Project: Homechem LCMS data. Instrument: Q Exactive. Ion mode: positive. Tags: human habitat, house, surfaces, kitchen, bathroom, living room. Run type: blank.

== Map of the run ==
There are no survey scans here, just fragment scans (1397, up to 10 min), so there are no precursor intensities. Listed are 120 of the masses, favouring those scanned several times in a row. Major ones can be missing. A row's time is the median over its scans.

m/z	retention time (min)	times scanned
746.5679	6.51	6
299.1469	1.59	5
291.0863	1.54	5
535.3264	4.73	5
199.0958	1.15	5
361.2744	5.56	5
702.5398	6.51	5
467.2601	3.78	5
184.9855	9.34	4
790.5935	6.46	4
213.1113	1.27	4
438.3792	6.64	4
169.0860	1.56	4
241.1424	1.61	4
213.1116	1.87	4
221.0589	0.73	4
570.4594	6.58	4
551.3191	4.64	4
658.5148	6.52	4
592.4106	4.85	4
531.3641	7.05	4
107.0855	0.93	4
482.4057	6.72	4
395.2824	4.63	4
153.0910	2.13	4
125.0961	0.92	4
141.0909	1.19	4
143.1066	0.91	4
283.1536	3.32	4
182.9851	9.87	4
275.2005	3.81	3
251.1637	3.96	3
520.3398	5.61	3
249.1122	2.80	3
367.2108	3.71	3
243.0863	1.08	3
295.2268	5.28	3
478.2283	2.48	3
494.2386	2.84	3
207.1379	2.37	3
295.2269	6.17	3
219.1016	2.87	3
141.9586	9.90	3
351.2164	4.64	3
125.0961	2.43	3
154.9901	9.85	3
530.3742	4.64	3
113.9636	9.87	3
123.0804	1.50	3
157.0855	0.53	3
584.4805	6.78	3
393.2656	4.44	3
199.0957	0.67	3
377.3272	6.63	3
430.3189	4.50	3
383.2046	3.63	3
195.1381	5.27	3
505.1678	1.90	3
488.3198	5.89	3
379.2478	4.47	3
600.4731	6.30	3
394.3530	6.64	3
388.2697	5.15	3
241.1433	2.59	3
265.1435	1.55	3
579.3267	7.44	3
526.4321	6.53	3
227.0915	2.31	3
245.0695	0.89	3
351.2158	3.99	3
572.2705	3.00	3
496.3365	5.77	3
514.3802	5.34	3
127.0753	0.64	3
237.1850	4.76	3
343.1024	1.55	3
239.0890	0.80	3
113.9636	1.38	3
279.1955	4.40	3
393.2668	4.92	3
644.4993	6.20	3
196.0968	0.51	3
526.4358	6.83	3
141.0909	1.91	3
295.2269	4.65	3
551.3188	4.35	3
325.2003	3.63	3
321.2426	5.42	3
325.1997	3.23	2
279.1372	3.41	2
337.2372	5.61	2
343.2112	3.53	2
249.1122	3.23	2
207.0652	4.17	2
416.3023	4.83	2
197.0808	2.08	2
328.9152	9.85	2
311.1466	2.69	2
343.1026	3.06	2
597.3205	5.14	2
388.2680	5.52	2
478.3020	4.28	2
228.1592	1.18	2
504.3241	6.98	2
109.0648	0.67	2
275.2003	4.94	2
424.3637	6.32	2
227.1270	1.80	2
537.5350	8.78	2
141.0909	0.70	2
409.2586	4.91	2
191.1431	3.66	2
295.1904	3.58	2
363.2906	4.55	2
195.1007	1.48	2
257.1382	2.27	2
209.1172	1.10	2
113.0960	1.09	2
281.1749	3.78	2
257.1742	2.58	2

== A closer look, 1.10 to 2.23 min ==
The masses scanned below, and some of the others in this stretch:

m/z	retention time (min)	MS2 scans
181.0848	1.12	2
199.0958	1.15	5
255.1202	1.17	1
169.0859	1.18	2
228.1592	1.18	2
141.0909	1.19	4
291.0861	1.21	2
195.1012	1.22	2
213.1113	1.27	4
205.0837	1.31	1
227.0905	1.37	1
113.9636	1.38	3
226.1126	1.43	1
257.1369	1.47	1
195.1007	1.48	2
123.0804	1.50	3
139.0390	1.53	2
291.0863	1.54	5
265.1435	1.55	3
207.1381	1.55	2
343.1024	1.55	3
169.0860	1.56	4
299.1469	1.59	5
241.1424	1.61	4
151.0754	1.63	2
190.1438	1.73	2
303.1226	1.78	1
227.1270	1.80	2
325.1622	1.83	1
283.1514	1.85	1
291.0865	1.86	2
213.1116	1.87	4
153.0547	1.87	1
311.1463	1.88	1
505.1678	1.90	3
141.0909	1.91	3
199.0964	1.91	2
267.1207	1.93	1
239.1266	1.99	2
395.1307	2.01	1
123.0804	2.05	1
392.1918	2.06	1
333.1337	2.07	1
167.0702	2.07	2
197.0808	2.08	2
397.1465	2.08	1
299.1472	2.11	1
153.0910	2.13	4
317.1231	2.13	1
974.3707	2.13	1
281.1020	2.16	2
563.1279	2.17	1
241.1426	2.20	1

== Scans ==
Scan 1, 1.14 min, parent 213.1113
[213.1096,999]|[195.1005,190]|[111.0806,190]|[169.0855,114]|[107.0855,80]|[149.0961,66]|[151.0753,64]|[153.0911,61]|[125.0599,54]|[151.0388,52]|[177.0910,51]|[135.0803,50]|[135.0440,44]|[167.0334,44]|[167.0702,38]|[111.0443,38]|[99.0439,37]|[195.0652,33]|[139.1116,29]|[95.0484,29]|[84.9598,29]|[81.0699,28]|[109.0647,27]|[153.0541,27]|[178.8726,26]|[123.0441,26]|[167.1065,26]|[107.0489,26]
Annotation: Precursor loses H2O to 195.1005, 2 H2O to 177.0910, C2H4O2 to 153.0911, CH2O2 + H2O to 149.0961. By mass alone: 153.0911 C9H13O2+, 149.0961 C10H13O+, 139.1116 C9H15O+, 125.0599 C7H9O2+, 123.0441 C7H7O2+, 111.0806 C7H11O+, 111.0443 C6H7O2+, 109.0647 C7H9O+, 107.0855 C8H11+, 107.0489 C7H7O+, 99.0439 C5H7O2+, 81.0699 C6H9+. Formula: undetermined. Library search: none.

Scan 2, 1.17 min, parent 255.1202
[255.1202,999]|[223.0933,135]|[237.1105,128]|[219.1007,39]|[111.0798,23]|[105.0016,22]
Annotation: Best ion formula, uncertain: C11H20NaO5+.
Peak formulas, by exact mass: 111.0798 C7H11O+ | 223.0933 C10H16NaO4+ (CH4O lost) | 237.1105 C11H18NaO4+ (H2O lost) | 255.1202 C11H20NaO5+ (precursor)

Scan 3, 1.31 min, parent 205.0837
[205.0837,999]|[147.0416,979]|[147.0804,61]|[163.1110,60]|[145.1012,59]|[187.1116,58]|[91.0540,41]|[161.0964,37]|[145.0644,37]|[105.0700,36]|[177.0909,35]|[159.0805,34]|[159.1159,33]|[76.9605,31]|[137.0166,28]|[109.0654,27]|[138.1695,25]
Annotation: Best ion formula, uncertain: C10H14NaO3+.
Candidates for C10H14O3 [M+Na]+, with the chance of each: 0.09 2,2,6-trimethyl-7,7a-dihydro-3aH-1,3-benzodioxol-4-one, CC1=CC(=O)C2OC(C)(C)OC2C1 | 0.07 2,2-dimethyl-4,4a,8,8a-tetrahydro-1,3-benzodioxin-5-one, CC1(C)OCC2C(=O)C=CCC2O1 | 0.06 5-[(4S)-2,2-dimethyl-1,3-dioxolan-4-yl]penta-2,4-dienal, CC1(C)OCC(C=CC=CC=O)O1 | 0.04 2,2,3a-trimethyl-4,7a-dihydro-1,3-benzodioxol-5-one, CC1(C)OC2C=CC(=O)CC2(C)O1 | 0.03 2,2,7a-trimethyl-3a,4-dihydro-1,3-benzodioxol-5-one, CC1(C)OC2CC(=O)C=CC2(C)O1 | 0.71 not listed
Peak formulas, by exact mass: 91.0540 C7H7+ | 147.0416 C7H8NaO2+ (C3H6O lost) | 147.0804 C10H11O+ | 205.0837 C10H14NaO3+ (precursor)

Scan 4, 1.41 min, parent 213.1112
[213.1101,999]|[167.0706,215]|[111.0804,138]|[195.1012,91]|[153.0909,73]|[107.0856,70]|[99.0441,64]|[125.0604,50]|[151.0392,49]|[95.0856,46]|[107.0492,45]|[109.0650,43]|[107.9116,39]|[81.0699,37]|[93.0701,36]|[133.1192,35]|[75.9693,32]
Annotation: Precursor loses H2O to 195.1012, C2H4O2 to 153.0909, C5H8O4 to 81.0699. By mass alone: 167.0706 C9H11O3+, 111.0804 C7H11O+, 109.0650 C7H9O+, 107.0856 C8H11+, 107.0492 C7H7O+, 99.0441 C5H7O2+, 95.0856 C7H11+, 93.0701 C7H9+, 81.0699 C6H9+. Formula: undetermined. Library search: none.

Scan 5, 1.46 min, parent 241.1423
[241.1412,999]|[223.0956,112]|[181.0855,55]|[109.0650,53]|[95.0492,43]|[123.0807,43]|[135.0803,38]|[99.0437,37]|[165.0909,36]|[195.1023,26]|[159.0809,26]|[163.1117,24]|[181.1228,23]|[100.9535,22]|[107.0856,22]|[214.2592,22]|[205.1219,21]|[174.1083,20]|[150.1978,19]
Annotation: Precursor loses 2 H2O to 205.1219. By mass alone: 163.1117 C11H15O+, 109.0650 C7H9O+, 107.0856 C8H11+, 99.0437 C5H7O2+, 95.0492 C6H7O+. Formula: undetermined. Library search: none.

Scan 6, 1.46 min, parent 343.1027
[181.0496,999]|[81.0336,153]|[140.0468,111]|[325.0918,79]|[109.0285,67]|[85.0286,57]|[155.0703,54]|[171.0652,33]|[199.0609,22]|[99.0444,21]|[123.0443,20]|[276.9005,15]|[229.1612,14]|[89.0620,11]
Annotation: Tentatively COc1cc(C(=O)OCC2OC(O)C(O)C(O)C2O)cc(OC)c1O or a related isomer (C15H20O10, [M+H-H2O]+). Likely class: Tannins.
Peak formulas, by exact mass: 81.0336 C5H5O+ | 85.0286 C4H5O2+ | 109.0285 C6H5O2+ | 140.0468 C7H8O3+• | 155.0703 C8H11O3+ | 181.0496 C9H9O4+ | 325.0918 C15H17O8+ (H2O lost)

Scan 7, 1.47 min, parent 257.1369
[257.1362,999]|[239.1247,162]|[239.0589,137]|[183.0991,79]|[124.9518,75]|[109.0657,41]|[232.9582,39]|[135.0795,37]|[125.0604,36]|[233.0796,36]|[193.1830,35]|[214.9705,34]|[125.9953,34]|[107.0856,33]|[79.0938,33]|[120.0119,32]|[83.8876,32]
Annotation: Best ion formula, uncertain: C11H22NaO5+. A better scan would help confirm this.

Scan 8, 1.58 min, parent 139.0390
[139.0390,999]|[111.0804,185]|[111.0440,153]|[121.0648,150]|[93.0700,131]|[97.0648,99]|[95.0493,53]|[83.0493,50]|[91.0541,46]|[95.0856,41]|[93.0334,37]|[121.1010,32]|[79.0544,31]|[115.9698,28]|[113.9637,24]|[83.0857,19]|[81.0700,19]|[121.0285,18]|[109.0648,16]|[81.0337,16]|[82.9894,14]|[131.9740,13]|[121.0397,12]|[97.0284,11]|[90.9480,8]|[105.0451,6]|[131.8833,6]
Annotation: Composition C7H7O3+; not identified further.

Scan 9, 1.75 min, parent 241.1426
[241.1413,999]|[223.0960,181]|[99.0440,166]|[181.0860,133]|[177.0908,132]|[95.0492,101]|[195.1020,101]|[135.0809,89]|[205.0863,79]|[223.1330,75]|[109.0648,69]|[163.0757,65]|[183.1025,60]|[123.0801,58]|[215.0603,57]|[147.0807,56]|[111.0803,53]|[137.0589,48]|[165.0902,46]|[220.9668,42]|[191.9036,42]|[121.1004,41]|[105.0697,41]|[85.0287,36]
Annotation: Precursor loses H2O to 223.1330. By mass alone: 111.0803 C7H11O+, 109.0648 C7H9O+, 105.0697 C8H9+, 99.0440 C5H7O2+, 95.0492 C6H7O+, 85.0287 C4H5O2+. Formula: undetermined. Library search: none.

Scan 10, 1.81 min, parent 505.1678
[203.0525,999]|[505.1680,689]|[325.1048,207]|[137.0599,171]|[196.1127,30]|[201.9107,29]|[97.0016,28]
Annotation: Tentatively Hovetrichoside A, COc1cc(C(CO)C(OC2OC(CO)C(O)C(O)C2O)c2ccc(O)c(OC)c2)ccc1O or a related isomer (C23H30O11, [M+Na]+). Likely class: Stilbenes.
Peak formulas, by exact mass: 137.0599 C8H9O2+ | 203.0525 C6H12NaO6+ | 325.1048 C17H18NaO5+ | 505.1680 C23H30NaO11+ (precursor)

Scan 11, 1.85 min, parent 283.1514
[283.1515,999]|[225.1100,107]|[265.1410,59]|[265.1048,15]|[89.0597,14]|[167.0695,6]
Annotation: Best ion formula, uncertain: C13H24NaO5+.
Candidates for C13H24O5 [M+Na]+, with the chance of each: 0.19 CCCCC1(OC)OOC(C)(C)CC1C(=O)OC | 0.10 CCCC(O)C1(C)CCC(O)(C(=O)O)C(C)(C)O1 (in silico) | 0.71 not listed
Peak formulas, by exact mass: 89.0597 C4H9O2+ | 225.1100 C10H18NaO4+ (C3H6O lost) | 265.1410 C13H22NaO4+ (H2O lost) | 283.1515 C13H24NaO5+ (precursor)

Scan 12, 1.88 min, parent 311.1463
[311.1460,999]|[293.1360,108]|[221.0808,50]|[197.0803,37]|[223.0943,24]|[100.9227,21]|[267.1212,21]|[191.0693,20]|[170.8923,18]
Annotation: Best ion formula, uncertain: C14H24NaO6+.
Peak formulas, by exact mass: 197.0803 C10H13O4+ | 223.0943 C10H16NaO4+ (C4H8O2 lost) | 267.1212 C12H20NaO5+ (C2H4O lost) | 293.1360 C14H22NaO5+ (H2O lost) | 311.1460 C14H24NaO6+ (precursor)

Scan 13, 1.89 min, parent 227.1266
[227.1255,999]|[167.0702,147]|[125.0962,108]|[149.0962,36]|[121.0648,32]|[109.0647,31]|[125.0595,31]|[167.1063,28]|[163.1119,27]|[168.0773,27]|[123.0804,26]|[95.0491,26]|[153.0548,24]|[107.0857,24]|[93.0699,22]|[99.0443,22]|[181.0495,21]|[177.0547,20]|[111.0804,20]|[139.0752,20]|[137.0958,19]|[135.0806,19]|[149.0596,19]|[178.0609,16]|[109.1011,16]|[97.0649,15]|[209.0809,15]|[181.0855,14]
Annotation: Precursor loses C2H4O2 to 167.1063. By mass alone: 163.1119 C11H15O+, 153.0548 C8H9O3+, 149.0962 C10H13O+, 137.0958 C9H13O+, 125.0595 C7H9O2+, 121.0648 C8H9O+, 111.0804 C7H11O+, 109.1011 C8H13+, 109.0647 C7H9O+, 107.0857 C8H11+, 99.0443 C5H7O2+, 97.0649 C6H9O+, 95.0491 C6H7O+, 93.0699 C7H9+. Formula: undetermined. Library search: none.

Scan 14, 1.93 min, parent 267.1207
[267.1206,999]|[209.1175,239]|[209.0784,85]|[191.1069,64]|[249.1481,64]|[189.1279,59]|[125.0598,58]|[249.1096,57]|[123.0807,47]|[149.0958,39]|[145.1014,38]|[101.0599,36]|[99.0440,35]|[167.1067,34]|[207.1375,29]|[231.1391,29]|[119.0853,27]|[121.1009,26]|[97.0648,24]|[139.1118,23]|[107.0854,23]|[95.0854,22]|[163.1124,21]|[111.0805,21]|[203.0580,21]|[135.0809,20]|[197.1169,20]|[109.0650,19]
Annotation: C12H20NaO5+; most likely C12H20O5 as [M+Na]+. No structure assigned.
Peak formulas, by exact mass: 95.0854 C7H11+ | 97.0648 C6H9O+ | 99.0440 C5H7O2+ | 101.0599 C5H9O2+ | 107.0854 C8H11+ | 109.0650 C7H9O+ | 111.0805 C7H11O+ | 119.0853 C9H11+ | 125.0598 C7H9O2+ | 139.1118 C9H15O+ | 145.1014 C11H13+ | 149.0958 C10H13O+ | 163.1124 C11H15O+ | 167.1067 C10H15O2+ | 191.1069 C12H15O2+ | 197.1169 C11H17O3+ (CH3NaO2 lost) | 209.0784 C9H14NaO4+ (C3H6O lost) | 209.1175 C12H17O3+ | 249.1096 C12H18NaO4+ (H2O lost) | 267.1206 C12H20NaO5+ (precursor)

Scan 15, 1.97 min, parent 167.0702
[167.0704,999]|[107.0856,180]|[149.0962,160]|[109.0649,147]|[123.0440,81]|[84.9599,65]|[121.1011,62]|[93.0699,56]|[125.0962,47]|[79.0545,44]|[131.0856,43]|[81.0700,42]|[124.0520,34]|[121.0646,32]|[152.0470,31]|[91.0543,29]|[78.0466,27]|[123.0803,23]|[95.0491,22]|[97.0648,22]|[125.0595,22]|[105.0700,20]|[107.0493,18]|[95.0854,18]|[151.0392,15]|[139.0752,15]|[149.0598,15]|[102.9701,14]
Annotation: C9H11O3+; most likely C9H10O3 as [M+H]+. No structure assigned.
Peak formulas, by exact mass: 78.0466 C6H6+• | 79.0545 C6H7+ (C3H4O3 lost) | 81.0700 C6H9+ (C3H2O3 lost) | 91.0543 C7H7+ (C2H4O3 lost) | 93.0699 C7H9+ (C2H2O3 lost) | 95.0491 C6H7O+ (C3H4O2 lost) | 95.0854 C7H11+ (C2O3 lost) | 97.0648 C6H9O+ (C3H2O2 lost) | 105.0700 C8H9+ (CH2O3 lost) | 107.0493 C7H7O+ (C2H4O2 lost) | 109.0649 C7H9O+ (C2H2O2 lost) | 121.0646 C8H9O+ (CH2O2 lost) | 123.0440 C7H7O2+ (C2H4O lost) | 124.0520 C7H8O2+• | 125.0595 C7H9O2+ (C2H2O lost) | 139.0752 C8H11O2+ (CO lost) | 149.0598 C9H9O2+ (H2O lost) | 151.0392 C8H7O3+ (CH4 lost) | 152.0470 C8H8O3+• | 167.0704 C9H11O3+ (precursor)

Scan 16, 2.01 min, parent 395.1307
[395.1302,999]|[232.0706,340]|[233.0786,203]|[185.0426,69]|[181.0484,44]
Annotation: [M+Na]+ of C17H24O9; probably Syringin, COc1cc(C=CCO)cc(OC)c1OC1OC(CO)C(O)C(O)C1O or a near isomer.
Peak formulas, by exact mass: 185.0426 C6H10NaO5+ | 232.0706 C11H13NaO4+• | 233.0786 C11H14NaO4+ | 395.1302 C17H24NaO9+ (precursor)

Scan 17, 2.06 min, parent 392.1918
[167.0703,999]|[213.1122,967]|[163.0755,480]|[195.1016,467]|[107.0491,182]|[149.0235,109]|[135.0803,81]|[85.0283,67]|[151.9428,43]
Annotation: Tentatively Dihydrosyringin, COc1cc(CCCO)cc(OC)c1OC1OC(CO)C(O)C(O)C1O or a related isomer (C17H26O9, [M+NH4]+). Likely class: Organooxygen compounds.
Peak formulas, by exact mass: 85.0283 C4H5O2+ | 107.0491 C7H7O+ | 149.0235 C8H5O3+ | 163.0755 C10H11O2+ | 167.0703 C9H11O3+ | 195.1016 C11H15O3+ | 213.1122 C11H17O4+

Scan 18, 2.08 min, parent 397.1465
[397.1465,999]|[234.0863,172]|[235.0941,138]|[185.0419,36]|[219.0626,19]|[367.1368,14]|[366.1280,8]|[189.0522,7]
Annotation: Comes out with scan 17, and together they fit one molecule, C17H26O9, as [M+NH4]+ there and [M+Na]+ here. Tentatively Dihydrosyringin, COc1cc(CCCO)cc(OC)c1OC1OC(CO)C(O)C(O)C1O or a related isomer (C17H26O9, [M+Na]+).
Peak formulas, by exact mass: 185.0419 C6H10NaO5+ | 189.0522 C9H10NaO3+ | 219.0626 C10H12NaO4+ | 234.0863 C11H15NaO4+• | 235.0941 C11H16NaO4+ | 367.1368 C16H24NaO8+ (CH2O lost) | 397.1465 C17H26NaO9+ (precursor)

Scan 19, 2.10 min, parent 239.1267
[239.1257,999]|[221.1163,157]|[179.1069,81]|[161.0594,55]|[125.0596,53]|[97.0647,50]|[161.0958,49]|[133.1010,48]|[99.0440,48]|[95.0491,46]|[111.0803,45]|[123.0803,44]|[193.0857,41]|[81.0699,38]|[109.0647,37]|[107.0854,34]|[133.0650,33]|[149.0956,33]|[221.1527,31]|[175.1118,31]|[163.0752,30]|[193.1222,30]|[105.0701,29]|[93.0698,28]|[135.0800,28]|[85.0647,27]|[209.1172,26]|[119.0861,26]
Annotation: Precursor loses H2O to 221.1163, C2H6O to 193.0857, CH2O2 + H2O to 175.1118, C5H8O4 to 107.0854. By mass alone: 125.0596 C7H9O2+, 119.0861 C9H11+, 111.0803 C7H11O+, 109.0647 C7H9O+, 107.0854 C8H11+, 105.0701 C8H9+, 99.0440 C5H7O2+, 97.0647 C6H9O+, 95.0491 C6H7O+, 93.0698 C7H9+, 85.0647 C5H9O+, 81.0699 C6H9+. Formula: undetermined. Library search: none. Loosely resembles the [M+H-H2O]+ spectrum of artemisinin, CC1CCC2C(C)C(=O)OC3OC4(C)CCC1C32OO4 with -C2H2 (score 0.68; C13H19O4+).

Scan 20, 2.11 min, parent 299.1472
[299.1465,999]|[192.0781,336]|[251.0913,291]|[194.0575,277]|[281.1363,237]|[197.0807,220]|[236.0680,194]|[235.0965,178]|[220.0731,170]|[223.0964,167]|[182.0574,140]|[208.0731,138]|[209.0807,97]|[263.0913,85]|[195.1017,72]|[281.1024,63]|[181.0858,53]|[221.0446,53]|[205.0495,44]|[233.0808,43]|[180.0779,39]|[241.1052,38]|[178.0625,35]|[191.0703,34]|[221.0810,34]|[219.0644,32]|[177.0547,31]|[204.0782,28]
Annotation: Best ion formula, uncertain: C13H24NaO6+. A better scan would help confirm this.

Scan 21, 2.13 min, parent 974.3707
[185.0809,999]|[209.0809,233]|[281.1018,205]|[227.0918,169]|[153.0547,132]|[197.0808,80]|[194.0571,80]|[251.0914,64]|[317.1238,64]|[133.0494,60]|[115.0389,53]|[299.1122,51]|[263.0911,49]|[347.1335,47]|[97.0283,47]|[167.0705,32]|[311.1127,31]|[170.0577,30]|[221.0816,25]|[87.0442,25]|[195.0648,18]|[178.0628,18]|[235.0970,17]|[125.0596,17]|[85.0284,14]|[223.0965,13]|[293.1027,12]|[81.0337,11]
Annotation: Best ion formula, uncertain: C40H64NO26+.
Peak formulas, by exact mass: 97.0283 C5H5O2+ | 115.0389 C5H7O3+ | 133.0494 C5H9O4+ | 153.0547 C8H9O3+ | 185.0809 C9H13O4+ | 197.0808 C10H13O4+ | 209.0809 C11H13O4+ | 227.0918 C11H15O5+ | 251.0914 C13H15O5+ | 263.0911 C14H15O5+ | 281.1018 C14H17O6+ | 299.1122 C14H19O7+ | 317.1238 C14H21O8+ | 347.1335 C15H23O9+

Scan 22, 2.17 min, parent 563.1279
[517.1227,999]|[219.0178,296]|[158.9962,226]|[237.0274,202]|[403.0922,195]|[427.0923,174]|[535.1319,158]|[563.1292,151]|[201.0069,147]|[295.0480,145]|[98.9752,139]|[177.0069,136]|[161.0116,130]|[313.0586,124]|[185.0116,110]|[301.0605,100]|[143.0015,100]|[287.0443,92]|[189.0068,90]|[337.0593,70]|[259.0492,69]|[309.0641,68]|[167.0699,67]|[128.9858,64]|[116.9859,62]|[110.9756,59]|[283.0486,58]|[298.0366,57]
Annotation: Precursor loses CO to 535.1319, CH2O2 to 517.1227. Formula: undetermined. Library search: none.

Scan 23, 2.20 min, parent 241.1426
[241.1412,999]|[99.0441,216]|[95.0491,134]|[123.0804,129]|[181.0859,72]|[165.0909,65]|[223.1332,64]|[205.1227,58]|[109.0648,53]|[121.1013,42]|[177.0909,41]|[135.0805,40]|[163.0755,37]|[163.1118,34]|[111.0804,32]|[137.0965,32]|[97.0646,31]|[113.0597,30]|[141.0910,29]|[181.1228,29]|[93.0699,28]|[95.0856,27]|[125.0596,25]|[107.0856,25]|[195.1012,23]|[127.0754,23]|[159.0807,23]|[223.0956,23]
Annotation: Precursor loses H2O to 223.1332, 2 H2O to 205.1227, C2H6O to 195.1012, C6H10O4 to 95.0856. Candidate ion formulas, none certain: C13H21O4+ 0.86. If C13H21O4+: fragment formulas: 223.1332 C13H19O3+, 205.1227 C13H17O2+, 195.1012 C11H15O3+, 181.1228 C11H17O2+, 181.0859 C10H13O3+, 177.0909 C11H13O2+, 165.0909 C10H13O2+, 163.1118 C11H15O+, 163.0755 C10H11O2+, 159.0807 C11H11O+, 141.0910 C8H13O2+, 137.0965 C9H13O+, 127.0754 C7H11O2+, 125.0596 C7H9O2+, 113.0597 C6H9O2+, 111.0804 C7H11O+, 109.0648 C7H9O+, 107.0856 C8H11+, 99.0441 C5H7O2+, 97.0646 C6H9O+, 95.0856 C7H11+, 95.0491 C6H7O+, 93.0699 C7H9+. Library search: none.

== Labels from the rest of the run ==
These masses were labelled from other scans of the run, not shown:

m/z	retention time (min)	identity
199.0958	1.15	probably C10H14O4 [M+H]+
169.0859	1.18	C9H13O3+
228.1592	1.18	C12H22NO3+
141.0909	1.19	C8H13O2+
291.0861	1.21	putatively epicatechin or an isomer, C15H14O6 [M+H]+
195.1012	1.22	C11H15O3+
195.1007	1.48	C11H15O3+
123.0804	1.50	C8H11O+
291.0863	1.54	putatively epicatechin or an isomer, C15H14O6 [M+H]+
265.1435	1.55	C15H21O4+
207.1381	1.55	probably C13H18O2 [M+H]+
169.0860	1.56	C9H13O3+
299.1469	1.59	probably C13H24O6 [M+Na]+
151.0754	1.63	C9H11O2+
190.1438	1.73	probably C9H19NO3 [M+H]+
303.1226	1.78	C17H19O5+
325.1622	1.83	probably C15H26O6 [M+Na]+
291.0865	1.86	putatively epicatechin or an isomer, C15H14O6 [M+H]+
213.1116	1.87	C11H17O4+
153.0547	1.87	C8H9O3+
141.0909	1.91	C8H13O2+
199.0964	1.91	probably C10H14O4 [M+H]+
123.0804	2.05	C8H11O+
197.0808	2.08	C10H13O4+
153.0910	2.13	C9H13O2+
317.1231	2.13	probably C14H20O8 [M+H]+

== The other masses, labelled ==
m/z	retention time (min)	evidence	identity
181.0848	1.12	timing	probably [M+H-H2O]+ of the molecule that gives 199.0958 (C10H14O4)
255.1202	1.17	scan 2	tentatively C11H20NaO5+
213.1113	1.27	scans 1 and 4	unassigned
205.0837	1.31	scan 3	tentatively C10H14NaO3+
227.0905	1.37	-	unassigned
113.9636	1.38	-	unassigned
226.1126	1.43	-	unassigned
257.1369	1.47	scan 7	tentatively C11H22NaO5+
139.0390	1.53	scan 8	probably C7H7O3+
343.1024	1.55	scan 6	tentatively COc1cc(C(=O)OCC2OC(O)C(O)C(O)C2O)cc(OC)c1O or an isomer, C15H20O10 [M+H-H2O]+
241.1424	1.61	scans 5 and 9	unassigned
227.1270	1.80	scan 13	unassigned
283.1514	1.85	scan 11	tentatively C13H24NaO5+
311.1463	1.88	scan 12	tentatively C14H24NaO6+
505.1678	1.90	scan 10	tentatively Hovetrichoside A or an isomer, C23H30O11 [M+Na]+
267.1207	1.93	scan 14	probably C12H20O5 [M+Na]+
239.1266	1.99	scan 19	unassigned
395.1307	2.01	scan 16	likely Syringin or an isomer, C17H24O9 [M+Na]+
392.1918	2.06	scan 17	tentatively Dihydrosyringin or an isomer, C17H26O9 [M+NH4]+
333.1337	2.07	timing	probably [2M+H]+ of the molecule that gives 167.0702 (C9H10O3)
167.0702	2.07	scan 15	probably C9H10O3 [M+H]+
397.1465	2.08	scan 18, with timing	probably [M+Na]+ of the molecule that gives 392.1918 (tentatively Dihydrosyringin or an isomer)
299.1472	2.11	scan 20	tentatively C13H24NaO6+
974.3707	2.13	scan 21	tentatively C40H64NO26+
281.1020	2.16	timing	probably [M+H-2H2O]+ of the molecule that gives 317.1231 (C14H20O8)
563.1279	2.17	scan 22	unassigned
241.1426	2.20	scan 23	unassigned

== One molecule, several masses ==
- At 1.15 min, 2 masses probably come from one molecule, C10H14O4: 199.0958 [M+H]+ and 181.0848 [M+H-H2O]+.
- At 2.06 min, 2 masses probably come from one molecule, tentatively Dihydrosyringin or an isomer (C17H26O9): 392.1918 [M+NH4]+ and 397.1465 [M+Na]+.
- At 2.07 min, 2 masses probably come from one molecule, C9H10O3: 167.0702 [M+H]+ and 333.1337 [2M+H]+.
- At 2.13 min, 2 masses probably come from one molecule, C14H20O8: 317.1231 [M+H]+ and 281.1020 [M+H-2H2O]+.